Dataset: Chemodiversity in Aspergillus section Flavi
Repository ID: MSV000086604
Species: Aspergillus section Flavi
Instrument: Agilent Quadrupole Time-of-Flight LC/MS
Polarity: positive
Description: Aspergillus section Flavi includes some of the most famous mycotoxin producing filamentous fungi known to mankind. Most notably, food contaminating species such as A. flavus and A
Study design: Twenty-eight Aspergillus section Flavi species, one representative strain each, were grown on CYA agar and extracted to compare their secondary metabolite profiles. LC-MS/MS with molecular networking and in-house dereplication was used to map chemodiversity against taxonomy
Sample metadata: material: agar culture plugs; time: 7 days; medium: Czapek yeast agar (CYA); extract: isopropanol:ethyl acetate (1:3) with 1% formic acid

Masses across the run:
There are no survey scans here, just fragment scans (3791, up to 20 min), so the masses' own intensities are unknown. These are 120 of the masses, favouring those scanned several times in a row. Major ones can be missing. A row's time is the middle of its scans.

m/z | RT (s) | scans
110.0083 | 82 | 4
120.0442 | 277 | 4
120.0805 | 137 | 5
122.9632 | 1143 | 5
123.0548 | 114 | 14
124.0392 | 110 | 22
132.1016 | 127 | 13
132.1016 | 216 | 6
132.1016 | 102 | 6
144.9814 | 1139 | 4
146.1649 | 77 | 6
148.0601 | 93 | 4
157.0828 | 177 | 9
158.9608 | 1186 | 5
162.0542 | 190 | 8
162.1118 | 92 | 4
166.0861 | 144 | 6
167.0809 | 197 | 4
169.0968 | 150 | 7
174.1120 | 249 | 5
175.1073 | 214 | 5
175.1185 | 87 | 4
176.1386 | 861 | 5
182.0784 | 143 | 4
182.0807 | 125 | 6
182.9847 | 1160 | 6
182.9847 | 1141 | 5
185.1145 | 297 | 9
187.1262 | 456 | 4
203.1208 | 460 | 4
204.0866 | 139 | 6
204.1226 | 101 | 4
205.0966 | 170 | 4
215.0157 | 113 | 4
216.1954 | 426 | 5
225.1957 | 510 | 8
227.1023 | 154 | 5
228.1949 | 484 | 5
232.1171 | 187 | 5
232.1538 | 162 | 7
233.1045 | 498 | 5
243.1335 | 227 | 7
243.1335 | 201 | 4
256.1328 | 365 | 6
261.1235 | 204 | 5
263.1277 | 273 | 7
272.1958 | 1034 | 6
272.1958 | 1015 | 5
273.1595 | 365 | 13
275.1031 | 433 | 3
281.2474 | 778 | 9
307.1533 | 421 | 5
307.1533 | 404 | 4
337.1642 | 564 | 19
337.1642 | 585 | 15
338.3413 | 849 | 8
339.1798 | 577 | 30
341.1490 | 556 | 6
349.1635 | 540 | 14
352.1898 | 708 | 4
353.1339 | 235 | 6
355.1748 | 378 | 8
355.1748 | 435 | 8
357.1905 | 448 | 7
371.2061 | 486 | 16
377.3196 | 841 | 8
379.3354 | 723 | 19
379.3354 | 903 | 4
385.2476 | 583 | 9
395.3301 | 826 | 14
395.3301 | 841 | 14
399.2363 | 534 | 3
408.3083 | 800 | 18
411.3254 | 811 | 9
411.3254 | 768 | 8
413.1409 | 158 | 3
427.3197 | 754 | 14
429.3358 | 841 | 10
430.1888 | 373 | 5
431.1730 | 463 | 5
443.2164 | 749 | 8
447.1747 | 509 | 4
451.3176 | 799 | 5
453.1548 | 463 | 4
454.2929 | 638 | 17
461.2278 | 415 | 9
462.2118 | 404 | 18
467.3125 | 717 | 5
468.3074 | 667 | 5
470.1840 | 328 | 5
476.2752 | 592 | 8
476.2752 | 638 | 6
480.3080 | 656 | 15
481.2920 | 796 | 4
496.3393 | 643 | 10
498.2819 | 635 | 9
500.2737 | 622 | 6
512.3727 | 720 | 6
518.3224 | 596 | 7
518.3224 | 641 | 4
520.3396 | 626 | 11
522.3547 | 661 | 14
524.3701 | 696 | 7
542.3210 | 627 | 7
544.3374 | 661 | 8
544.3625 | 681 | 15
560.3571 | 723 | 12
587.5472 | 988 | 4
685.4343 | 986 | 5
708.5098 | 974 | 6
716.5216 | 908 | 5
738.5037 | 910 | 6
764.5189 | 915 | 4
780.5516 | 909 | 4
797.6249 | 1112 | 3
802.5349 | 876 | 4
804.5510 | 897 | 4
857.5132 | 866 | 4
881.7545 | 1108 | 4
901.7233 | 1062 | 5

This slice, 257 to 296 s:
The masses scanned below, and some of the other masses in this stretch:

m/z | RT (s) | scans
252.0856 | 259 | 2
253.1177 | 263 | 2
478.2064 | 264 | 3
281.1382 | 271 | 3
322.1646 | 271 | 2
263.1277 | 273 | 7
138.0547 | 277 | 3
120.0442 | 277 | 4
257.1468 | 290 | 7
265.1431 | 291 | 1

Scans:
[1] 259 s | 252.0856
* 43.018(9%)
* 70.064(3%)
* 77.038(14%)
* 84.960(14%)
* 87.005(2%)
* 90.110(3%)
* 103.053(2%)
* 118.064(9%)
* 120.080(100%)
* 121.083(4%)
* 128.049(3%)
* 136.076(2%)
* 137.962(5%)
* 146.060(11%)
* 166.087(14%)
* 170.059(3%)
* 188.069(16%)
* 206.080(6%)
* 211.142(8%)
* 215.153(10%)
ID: C12H14NO5+; most likely C12H13NO5 as [M+H]+. No structure assigned. A better scan would help confirm this.
Peak formulas, by exact mass:
  206.080 = C11H12NO3+ (CH2O2 lost)
  188.069 = C11H10NO2+ (CH2O2 + H2O lost)
  146.060 = C9H8NO+
  120.080 = C8H10N+
  118.064 = C8H8N+
  77.038 = C6H5+
  43.018 = C2H3O+
Ranked candidates for C12H13NO5 [M+H]+:
  n-carboxyacetyl-d-phenylalanine, O=C(O)CC(=O)NC(Cc1ccccc1)C(=O)O, p=7%
  4-(2-acetamido-2-carboxyethyl)benzoic acid, CC(=O)NC(Cc1ccc(C(=O)O)cc1)C(=O)O, p=4%
  other, p=89%

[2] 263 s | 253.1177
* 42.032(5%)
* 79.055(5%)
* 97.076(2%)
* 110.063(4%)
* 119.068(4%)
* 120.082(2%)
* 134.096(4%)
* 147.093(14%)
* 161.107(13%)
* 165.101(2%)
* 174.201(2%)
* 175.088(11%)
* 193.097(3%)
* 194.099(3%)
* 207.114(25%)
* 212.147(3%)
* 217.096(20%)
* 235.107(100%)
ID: C12H17N2O4+; most likely C12H16N2O4 as [M+H]+. No structure assigned.
Peak formulas, by exact mass:
  235.107 = C12H15N2O3+ (H2O lost)
  217.096 = C12H13N2O2+ (2 H2O lost)
  161.107 = C10H13N2+ (C2H4O4 lost)
  79.055 = C6H7+
Ranked candidates for C12H16N2O4 [M+H]+:
  3-ethyl-2,5-pyrazinedipropanoic acid, CCc1nc(CCC(=O)O)cnc1CCC(=O)O, p=32%
  Cc1nc(CCC(=O)O)c(C)nc1CCC(=O)O, p=13%
  OCC1Cc2nc3c(nc2CO1)C(CO)OCC3, p=5%
  other, p=50%

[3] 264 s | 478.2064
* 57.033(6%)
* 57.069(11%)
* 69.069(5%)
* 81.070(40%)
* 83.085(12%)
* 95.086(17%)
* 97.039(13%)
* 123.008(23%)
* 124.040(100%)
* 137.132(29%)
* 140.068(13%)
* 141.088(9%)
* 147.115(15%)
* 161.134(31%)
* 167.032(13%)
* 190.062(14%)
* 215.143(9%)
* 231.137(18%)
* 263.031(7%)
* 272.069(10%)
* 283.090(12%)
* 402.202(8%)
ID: Small ions: 137.132 C10H17+, 124.040 C6H6NO2+, 97.039 C4H5N2O+, 83.085 C6H11+, 81.070 C6H9+, 57.069 C4H9+, 57.033 C3H5O+. No confident formula. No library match.

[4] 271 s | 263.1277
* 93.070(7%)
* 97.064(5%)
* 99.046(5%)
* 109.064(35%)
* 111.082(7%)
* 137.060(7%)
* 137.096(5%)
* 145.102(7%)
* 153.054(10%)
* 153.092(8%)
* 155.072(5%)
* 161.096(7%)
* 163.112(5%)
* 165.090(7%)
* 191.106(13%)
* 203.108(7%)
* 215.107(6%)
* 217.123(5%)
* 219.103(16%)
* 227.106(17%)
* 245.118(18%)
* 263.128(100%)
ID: Composition C15H19O4+; not identified further.
Peak formulas, by exact mass:
  263.128 = C15H19O4+ precursor
  227.106 = C15H15O2+ (2 H2O lost)
  191.106 = C12H15O2+ (C3H4O2 lost)
  165.090 = C10H13O2+ (C5H6O2 lost)
  163.112 = C11H15O+
  161.096 = C11H13O+
  153.054 = C8H9O3+
  145.102 = C11H13+
  137.096 = C9H13O+
  137.060 = C8H9O2+
  109.064 = C7H9O+
  97.064 = C6H9O+
  93.070 = C7H9+

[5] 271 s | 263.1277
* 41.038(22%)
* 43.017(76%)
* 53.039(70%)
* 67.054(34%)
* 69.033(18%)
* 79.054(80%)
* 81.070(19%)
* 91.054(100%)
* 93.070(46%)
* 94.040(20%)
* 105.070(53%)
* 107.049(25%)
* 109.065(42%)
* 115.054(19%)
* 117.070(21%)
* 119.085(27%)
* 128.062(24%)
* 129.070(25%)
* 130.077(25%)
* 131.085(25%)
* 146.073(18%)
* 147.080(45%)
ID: Composition C15H19O4+; not identified further.
Peak formulas, by exact mass:
  147.080 = C10H11O+
  146.073 = C10H10O+•
  131.085 = C10H11+
  130.077 = C10H10+•
  129.070 = C10H9+
  128.062 = C10H8+•
  119.085 = C9H11+
  117.070 = C9H9+
  115.054 = C9H7+
  109.065 = C7H9O+
  107.049 = C7H7O+
  105.070 = C8H9+
  94.040 = C6H6O+•
  93.070 = C7H9+
  91.054 = C7H7+
  81.070 = C6H9+
  79.054 = C6H7+
  69.033 = C4H5O+
  67.054 = C5H7+
  53.039 = C4H5+
  43.017 = C2H3O+
  41.038 = C3H5+

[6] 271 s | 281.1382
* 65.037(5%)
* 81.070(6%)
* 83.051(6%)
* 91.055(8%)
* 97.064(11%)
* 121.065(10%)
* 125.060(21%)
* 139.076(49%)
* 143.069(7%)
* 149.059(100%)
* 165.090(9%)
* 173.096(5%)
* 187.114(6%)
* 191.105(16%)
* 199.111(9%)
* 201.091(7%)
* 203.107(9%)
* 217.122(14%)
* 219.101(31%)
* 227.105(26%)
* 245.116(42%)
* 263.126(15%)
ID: C15H21O5+; most likely C15H20O5 as [M+H]+. No structure assigned.
Peak formulas, by exact mass:
  263.126 = C15H19O4+ (H2O lost)
  245.116 = C15H17O3+ (2 H2O lost)
  219.101 = C13H15O3+ (C2H6O2 lost)
  217.122 = C14H17O2+ (CH2O2 + H2O lost)
  203.107 = C13H15O2+ (C2H6O3 lost)
  201.091 = C13H13O2+
  199.111 = C14H15O+
  173.096 = C12H13O+
  165.090 = C10H13O2+
  149.059 = C9H9O2+
  143.069 = C7H11O3+
  139.076 = C8H11O2+
  125.060 = C7H9O2+
  121.065 = C8H9O+
  97.064 = C6H9O+
  81.070 = C6H9+

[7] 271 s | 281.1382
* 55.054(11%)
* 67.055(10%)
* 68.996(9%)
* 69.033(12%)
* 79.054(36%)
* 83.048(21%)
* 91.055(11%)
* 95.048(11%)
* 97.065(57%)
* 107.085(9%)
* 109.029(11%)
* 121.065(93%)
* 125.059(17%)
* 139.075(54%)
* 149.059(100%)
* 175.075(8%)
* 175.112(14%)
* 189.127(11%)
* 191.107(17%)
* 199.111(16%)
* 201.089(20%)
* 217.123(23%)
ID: C15H21O5+; most likely C15H20O5 as [M+H]+. No structure assigned.
Peak formulas, by exact mass:
  199.111 = C14H15O+
  189.127 = C13H17O+ (C2H4O4 lost)
  175.112 = C12H15O+
  175.075 = C11H11O2+
  149.059 = C9H9O2+
  139.075 = C8H11O2+
  125.059 = C7H9O2+
  121.065 = C8H9O+
  109.029 = C6H5O2+
  107.085 = C8H11+
  97.065 = C6H9O+
  95.048 = C6H7O+
  83.048 = C5H7O+
  79.054 = C6H7+
  69.033 = C4H5O+
  68.996 = C3HO2+
  67.055 = C5H7+
  55.054 = C4H7+

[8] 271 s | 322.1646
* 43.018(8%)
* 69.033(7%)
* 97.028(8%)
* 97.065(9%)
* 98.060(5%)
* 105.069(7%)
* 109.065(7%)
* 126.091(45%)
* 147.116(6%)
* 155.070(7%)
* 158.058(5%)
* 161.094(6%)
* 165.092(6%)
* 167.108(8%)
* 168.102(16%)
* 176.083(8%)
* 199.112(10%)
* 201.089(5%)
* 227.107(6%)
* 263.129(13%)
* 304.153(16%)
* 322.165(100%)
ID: Ion formula probably C17H24NO5+.
Peak formulas, by exact mass:
  322.165 = C17H24NO5+ precursor
  304.153 = C17H22NO4+ (H2O lost)
  227.107 = C15H15O2+
  199.112 = C14H15O+
  176.083 = C11H12O2+•
  168.102 = C9H14NO2+
  155.070 = C8H11O3+
  147.116 = C11H15+
  126.091 = C7H12NO+
  109.065 = C7H9O+
  105.069 = C8H9+
  98.060 = C5H8NO+
  97.065 = C6H9O+
  97.028 = C5H5O2+
  69.033 = C4H5O+
  43.018 = C2H3O+
Ranked candidates for C17H20O5 [M+NH4]+:
  Bigelovin, C=C1C(=O)OC2CC(C)C3C=CC(=O)C3(C)C(OC(C)=O)C12, p=25%
  C=C1C(=O)OC2C1C(OC(C)=O)CC(C)C1=CCC(=O)C12C, p=10%
  Matricarin, CC(=O)OC1CC(C)=C2C(=O)C=C(C)C2C2OC(=O)C(C)C12, p=5%
  other, p=60%

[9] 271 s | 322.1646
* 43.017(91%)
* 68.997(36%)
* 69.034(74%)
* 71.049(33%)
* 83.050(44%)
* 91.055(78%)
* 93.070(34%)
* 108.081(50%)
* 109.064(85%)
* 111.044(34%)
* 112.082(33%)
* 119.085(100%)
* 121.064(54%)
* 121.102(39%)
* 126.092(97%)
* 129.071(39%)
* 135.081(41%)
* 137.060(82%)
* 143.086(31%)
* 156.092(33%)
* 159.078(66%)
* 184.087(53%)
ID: Ion formula probably C17H24NO5+.
Peak formulas, by exact mass:
  143.086 = C11H11+
  137.060 = C8H9O2+
  135.081 = C9H11O+
  121.064 = C8H9O+
  119.085 = C9H11+
  111.044 = C6H7O2+
  109.064 = C7H9O+
  108.081 = C7H10N+
  93.070 = C7H9+
  91.055 = C7H7+
  71.049 = C4H7O+
  69.034 = C4H5O+
  68.997 = C3HO2+
  43.017 = C2H3O+
Ranked candidates for C17H20O5 [M+NH4]+:
  Oleocanthal, CC=C(C=O)C(CC=O)CC(=O)OCCc1ccc(O)cc1, p=25%
  other, p=75%

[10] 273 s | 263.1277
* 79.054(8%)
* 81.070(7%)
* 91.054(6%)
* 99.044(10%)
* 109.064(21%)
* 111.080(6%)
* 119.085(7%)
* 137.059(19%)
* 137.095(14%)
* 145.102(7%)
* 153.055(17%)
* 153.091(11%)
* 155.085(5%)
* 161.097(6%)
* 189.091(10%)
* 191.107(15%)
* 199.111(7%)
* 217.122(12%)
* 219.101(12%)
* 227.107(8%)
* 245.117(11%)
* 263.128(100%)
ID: Elutes with scan 6, and together they fit one molecule, C15H20O5, as [M+H]+ there and [M+H-H2O]+ here. That would make the ion C15H19O4+.
Peak formulas, by exact mass:
  263.128 = C15H19O4+ precursor
  245.117 = C15H17O3+ (H2O lost)
  227.107 = C15H15O2+ (2 H2O lost)
  219.101 = C13H15O3+ (C2H4O lost)
  217.122 = C14H17O2+ (CH2O2 lost)
  199.111 = C14H15O+ (CH2O2 + H2O lost)
  191.107 = C12H15O2+ (C3H4O2 lost)
  189.091 = C12H13O2+ (C3H6O2 lost)
  161.097 = C11H13O+
  155.085 = C12H11+
  153.091 = C9H13O2+
  145.102 = C11H13+
  137.095 = C9H13O+
  137.059 = C8H9O2+
  119.085 = C9H11+
  111.080 = C7H11O+
  109.064 = C7H9O+
  99.044 = C5H7O2+
  91.054 = C7H7+
  81.070 = C6H9+
  79.054 = C6H7+

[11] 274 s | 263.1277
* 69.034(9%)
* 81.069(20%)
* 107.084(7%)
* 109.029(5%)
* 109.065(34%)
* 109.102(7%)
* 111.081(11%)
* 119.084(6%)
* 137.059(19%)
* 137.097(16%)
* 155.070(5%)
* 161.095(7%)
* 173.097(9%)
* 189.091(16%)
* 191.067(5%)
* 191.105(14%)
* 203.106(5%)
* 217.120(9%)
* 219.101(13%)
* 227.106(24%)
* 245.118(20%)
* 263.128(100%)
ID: Elutes with scan 6, and together they fit one molecule, C15H20O5, as [M+H]+ there and [M+H-H2O]+ here. That would make the ion C15H19O4+.
Peak formulas, by exact mass:
  263.128 = C15H19O4+ precursor
  227.106 = C15H15O2+ (2 H2O lost)
  219.101 = C13H15O3+ (C2H4O lost)
  203.106 = C13H15O2+ (C2H4O2 lost)
  189.091 = C12H13O2+ (C3H6O2 lost)
  155.070 = C8H11O3+
  137.059 = C8H9O2+
  119.084 = C9H11+
  111.081 = C7H11O+
  109.102 = C8H13+
  109.065 = C7H9O+
  109.029 = C6H5O2+
  81.069 = C6H9+
  69.034 = C4H5O+
Ranked candidates for C15H18O4 [M+H]+:
  Helenalin, C=C1C(=O)OC2CC(C)C3C=CC(=O)C3(C)C(O)C12, p=12%
  other, p=88%

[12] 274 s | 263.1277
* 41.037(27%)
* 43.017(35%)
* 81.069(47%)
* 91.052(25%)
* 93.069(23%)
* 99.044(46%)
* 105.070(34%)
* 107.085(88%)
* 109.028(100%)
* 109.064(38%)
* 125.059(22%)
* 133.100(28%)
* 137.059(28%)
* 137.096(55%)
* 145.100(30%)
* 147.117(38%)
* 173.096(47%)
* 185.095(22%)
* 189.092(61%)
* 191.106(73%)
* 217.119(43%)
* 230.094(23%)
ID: Elutes with scan 6, and together they fit one molecule, C15H20O5, as [M+H]+ there and [M+H-H2O]+ here. So this ion is probably C15H19O4+.
Peak formulas, by exact mass:
  230.094 = C14H14O3+•
  191.106 = C12H15O2+ (C3H4O2 lost)
  185.095 = C13H13O+ (C2H6O3 lost)
  173.096 = C12H13O+ (C3H6O3 lost)
  147.117 = C11H15+
  145.100 = C11H13+
  137.096 = C9H13O+
  137.059 = C8H9O2+
  133.100 = C10H13+
  125.059 = C7H9O2+
  109.064 = C7H9O+
  109.028 = C6H5O2+
  107.085 = C8H11+
  105.070 = C8H9+
  99.044 = C5H7O2+
  93.069 = C7H9+
  81.069 = C6H9+
  43.017 = C2H3O+

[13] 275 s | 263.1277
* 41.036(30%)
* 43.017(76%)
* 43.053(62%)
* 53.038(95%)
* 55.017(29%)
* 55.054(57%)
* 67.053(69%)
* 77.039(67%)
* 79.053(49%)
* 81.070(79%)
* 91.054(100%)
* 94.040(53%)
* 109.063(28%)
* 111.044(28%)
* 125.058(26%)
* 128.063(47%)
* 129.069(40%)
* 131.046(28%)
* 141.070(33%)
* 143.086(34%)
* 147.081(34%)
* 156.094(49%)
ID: Elutes with scan 6, and the two masses fit one molecule, C15H20O5, as [M+H]+ there and [M+H-H2O]+ here. So this ion is probably C15H19O4+.
Peak formulas, by exact mass:
  147.081 = C10H11O+
  143.086 = C11H11+
  129.069 = C10H9+
  111.044 = C6H7O2+
  94.040 = C6H6O+•
  91.054 = C7H7+
  81.070 = C6H9+
  79.053 = C6H7+
  77.039 = C6H5+
  67.053 = C5H7+
  55.054 = C4H7+
  55.017 = C3H3O+
  53.038 = C4H5+
  43.053 = C3H7+
  43.017 = C2H3O+

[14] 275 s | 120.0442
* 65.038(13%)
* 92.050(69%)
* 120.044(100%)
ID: C7H6NO+; most likely C7H5NO as [M+H]+. No structure assigned.
Peak formulas, by exact mass:
  120.044 = C7H6NO+ precursor
  92.050 = C6H6N+ (CO lost)
  65.038 = C5H5+ (C2HNO lost)
Ranked candidates for C7H5NO [M+H]+:
  2-Hydroxybenzonitrile, N#Cc1ccccc1O, p=48%
  4-Hydroxybenzonitrile, N#Cc1ccc(O)cc1, p=6%
  Anthranil, c1ccc2nocc2c1, p=5%
  other, p=41%

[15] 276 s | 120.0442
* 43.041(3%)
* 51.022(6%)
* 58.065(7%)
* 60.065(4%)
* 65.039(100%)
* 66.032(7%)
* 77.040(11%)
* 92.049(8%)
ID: Composition C7H6NO+; not identified further.
Peak formulas, by exact mass:
  92.049 = C6H6N+ (CO lost)
  65.039 = C5H5+ (C2HNO lost)
  51.022 = C4H3+ (C3H3NO lost)

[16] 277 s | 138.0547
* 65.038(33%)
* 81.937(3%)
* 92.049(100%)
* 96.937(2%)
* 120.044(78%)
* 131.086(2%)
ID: Composition C7H8NO2+; not identified further. Likely class: Benzene and substituted derivatives.
Peak formulas, by exact mass:
  120.044 = C7H6NO+ (H2O lost)
  92.049 = C6H6N+ (CH2O2 lost)
  65.038 = C5H5+ (C2H3NO2 lost)

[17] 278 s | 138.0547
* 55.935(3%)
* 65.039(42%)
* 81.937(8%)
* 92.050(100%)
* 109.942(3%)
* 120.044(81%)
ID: Composition C7H8NO2+; not identified further.
Peak formulas, by exact mass:
  120.044 = C7H6NO+ (H2O lost)
  92.050 = C6H6N+ (CH2O2 lost)
  65.039 = C5H5+ (C2H3NO2 lost)

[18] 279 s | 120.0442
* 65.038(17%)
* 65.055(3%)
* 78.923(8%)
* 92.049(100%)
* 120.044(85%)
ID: C7H6NO+; most likely C7H5NO as [M+H]+. No structure assigned.
Peak formulas, by exact mass:
  120.044 = C7H6NO+ precursor
  92.049 = C6H6N+ (CO lost)
  65.038 = C5H5+ (C2HNO lost)
Ranked candidates for C7H5NO [M+H]+:
  2-Hydroxybenzonitrile, N#Cc1ccccc1O, p=48%
  4-Hydroxybenzonitrile, N#Cc1ccc(O)cc1, p=15%
  Anthranil, c1ccc2nocc2c1, p=5%
  other, p=32%

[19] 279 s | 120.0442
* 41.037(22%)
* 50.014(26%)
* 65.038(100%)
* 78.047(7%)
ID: Composition C7H6NO+; not identified further.
Peak formulas, by exact mass:
  65.038 = C5H5+ (C2HNO lost)
  50.014 = C4H2+•

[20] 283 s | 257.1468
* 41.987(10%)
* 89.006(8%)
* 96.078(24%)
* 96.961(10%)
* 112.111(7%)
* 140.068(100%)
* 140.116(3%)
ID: Composition C10H22N2NaO4+; not identified further.
Peak formulas, by exact mass:
  140.068 = C5H11NNaO2+
  112.111 = C7H14N+
  96.078 = C4H11NNa+

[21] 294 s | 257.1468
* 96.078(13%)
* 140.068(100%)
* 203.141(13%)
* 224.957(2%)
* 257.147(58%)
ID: Composition C10H22N2NaO4+; not identified further. Likely class: Carboxylic acids and derivatives.
Peak formulas, by exact mass:
  257.147 = C10H22N2NaO4+ precursor
  140.068 = C5H11NNaO2+
  96.078 = C4H11NNa+

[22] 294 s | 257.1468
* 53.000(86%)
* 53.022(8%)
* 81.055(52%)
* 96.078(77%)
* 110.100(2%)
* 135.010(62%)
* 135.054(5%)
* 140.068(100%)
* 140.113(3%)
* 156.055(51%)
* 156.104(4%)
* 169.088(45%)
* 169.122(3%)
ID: Composition C10H22N2NaO4+; not identified further.
Peak formulas, by exact mass:
  140.068 = C5H11NNaO2+
  96.078 = C4H11NNa+
  53.000 = CH2NaO+

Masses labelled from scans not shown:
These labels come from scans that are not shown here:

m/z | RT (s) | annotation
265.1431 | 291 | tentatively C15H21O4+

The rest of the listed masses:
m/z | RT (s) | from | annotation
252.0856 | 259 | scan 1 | probably C12H13NO5 [M+H]+
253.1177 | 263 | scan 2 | probably C12H16N2O4 [M+H]+
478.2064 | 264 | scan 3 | unassigned
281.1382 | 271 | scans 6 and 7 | probably C15H20O5 [M+H]+
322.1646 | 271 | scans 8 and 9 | tentatively C17H24NO5+
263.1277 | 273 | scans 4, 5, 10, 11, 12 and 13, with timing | probably [M+H-H2O]+ of the molecule that gives 281.1382 (C15H20O5)
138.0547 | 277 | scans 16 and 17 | C7H8NO2+
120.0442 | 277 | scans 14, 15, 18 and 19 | probably C7H5NO [M+H]+
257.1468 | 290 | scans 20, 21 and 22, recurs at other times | C10H22N2NaO4+ (perhaps background, or a peak's tail)

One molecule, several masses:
- At 271 s, 2 masses probably come from one molecule, C15H20O5: 281.1382 [M+H]+ and 263.1277 [M+H-H2O]+.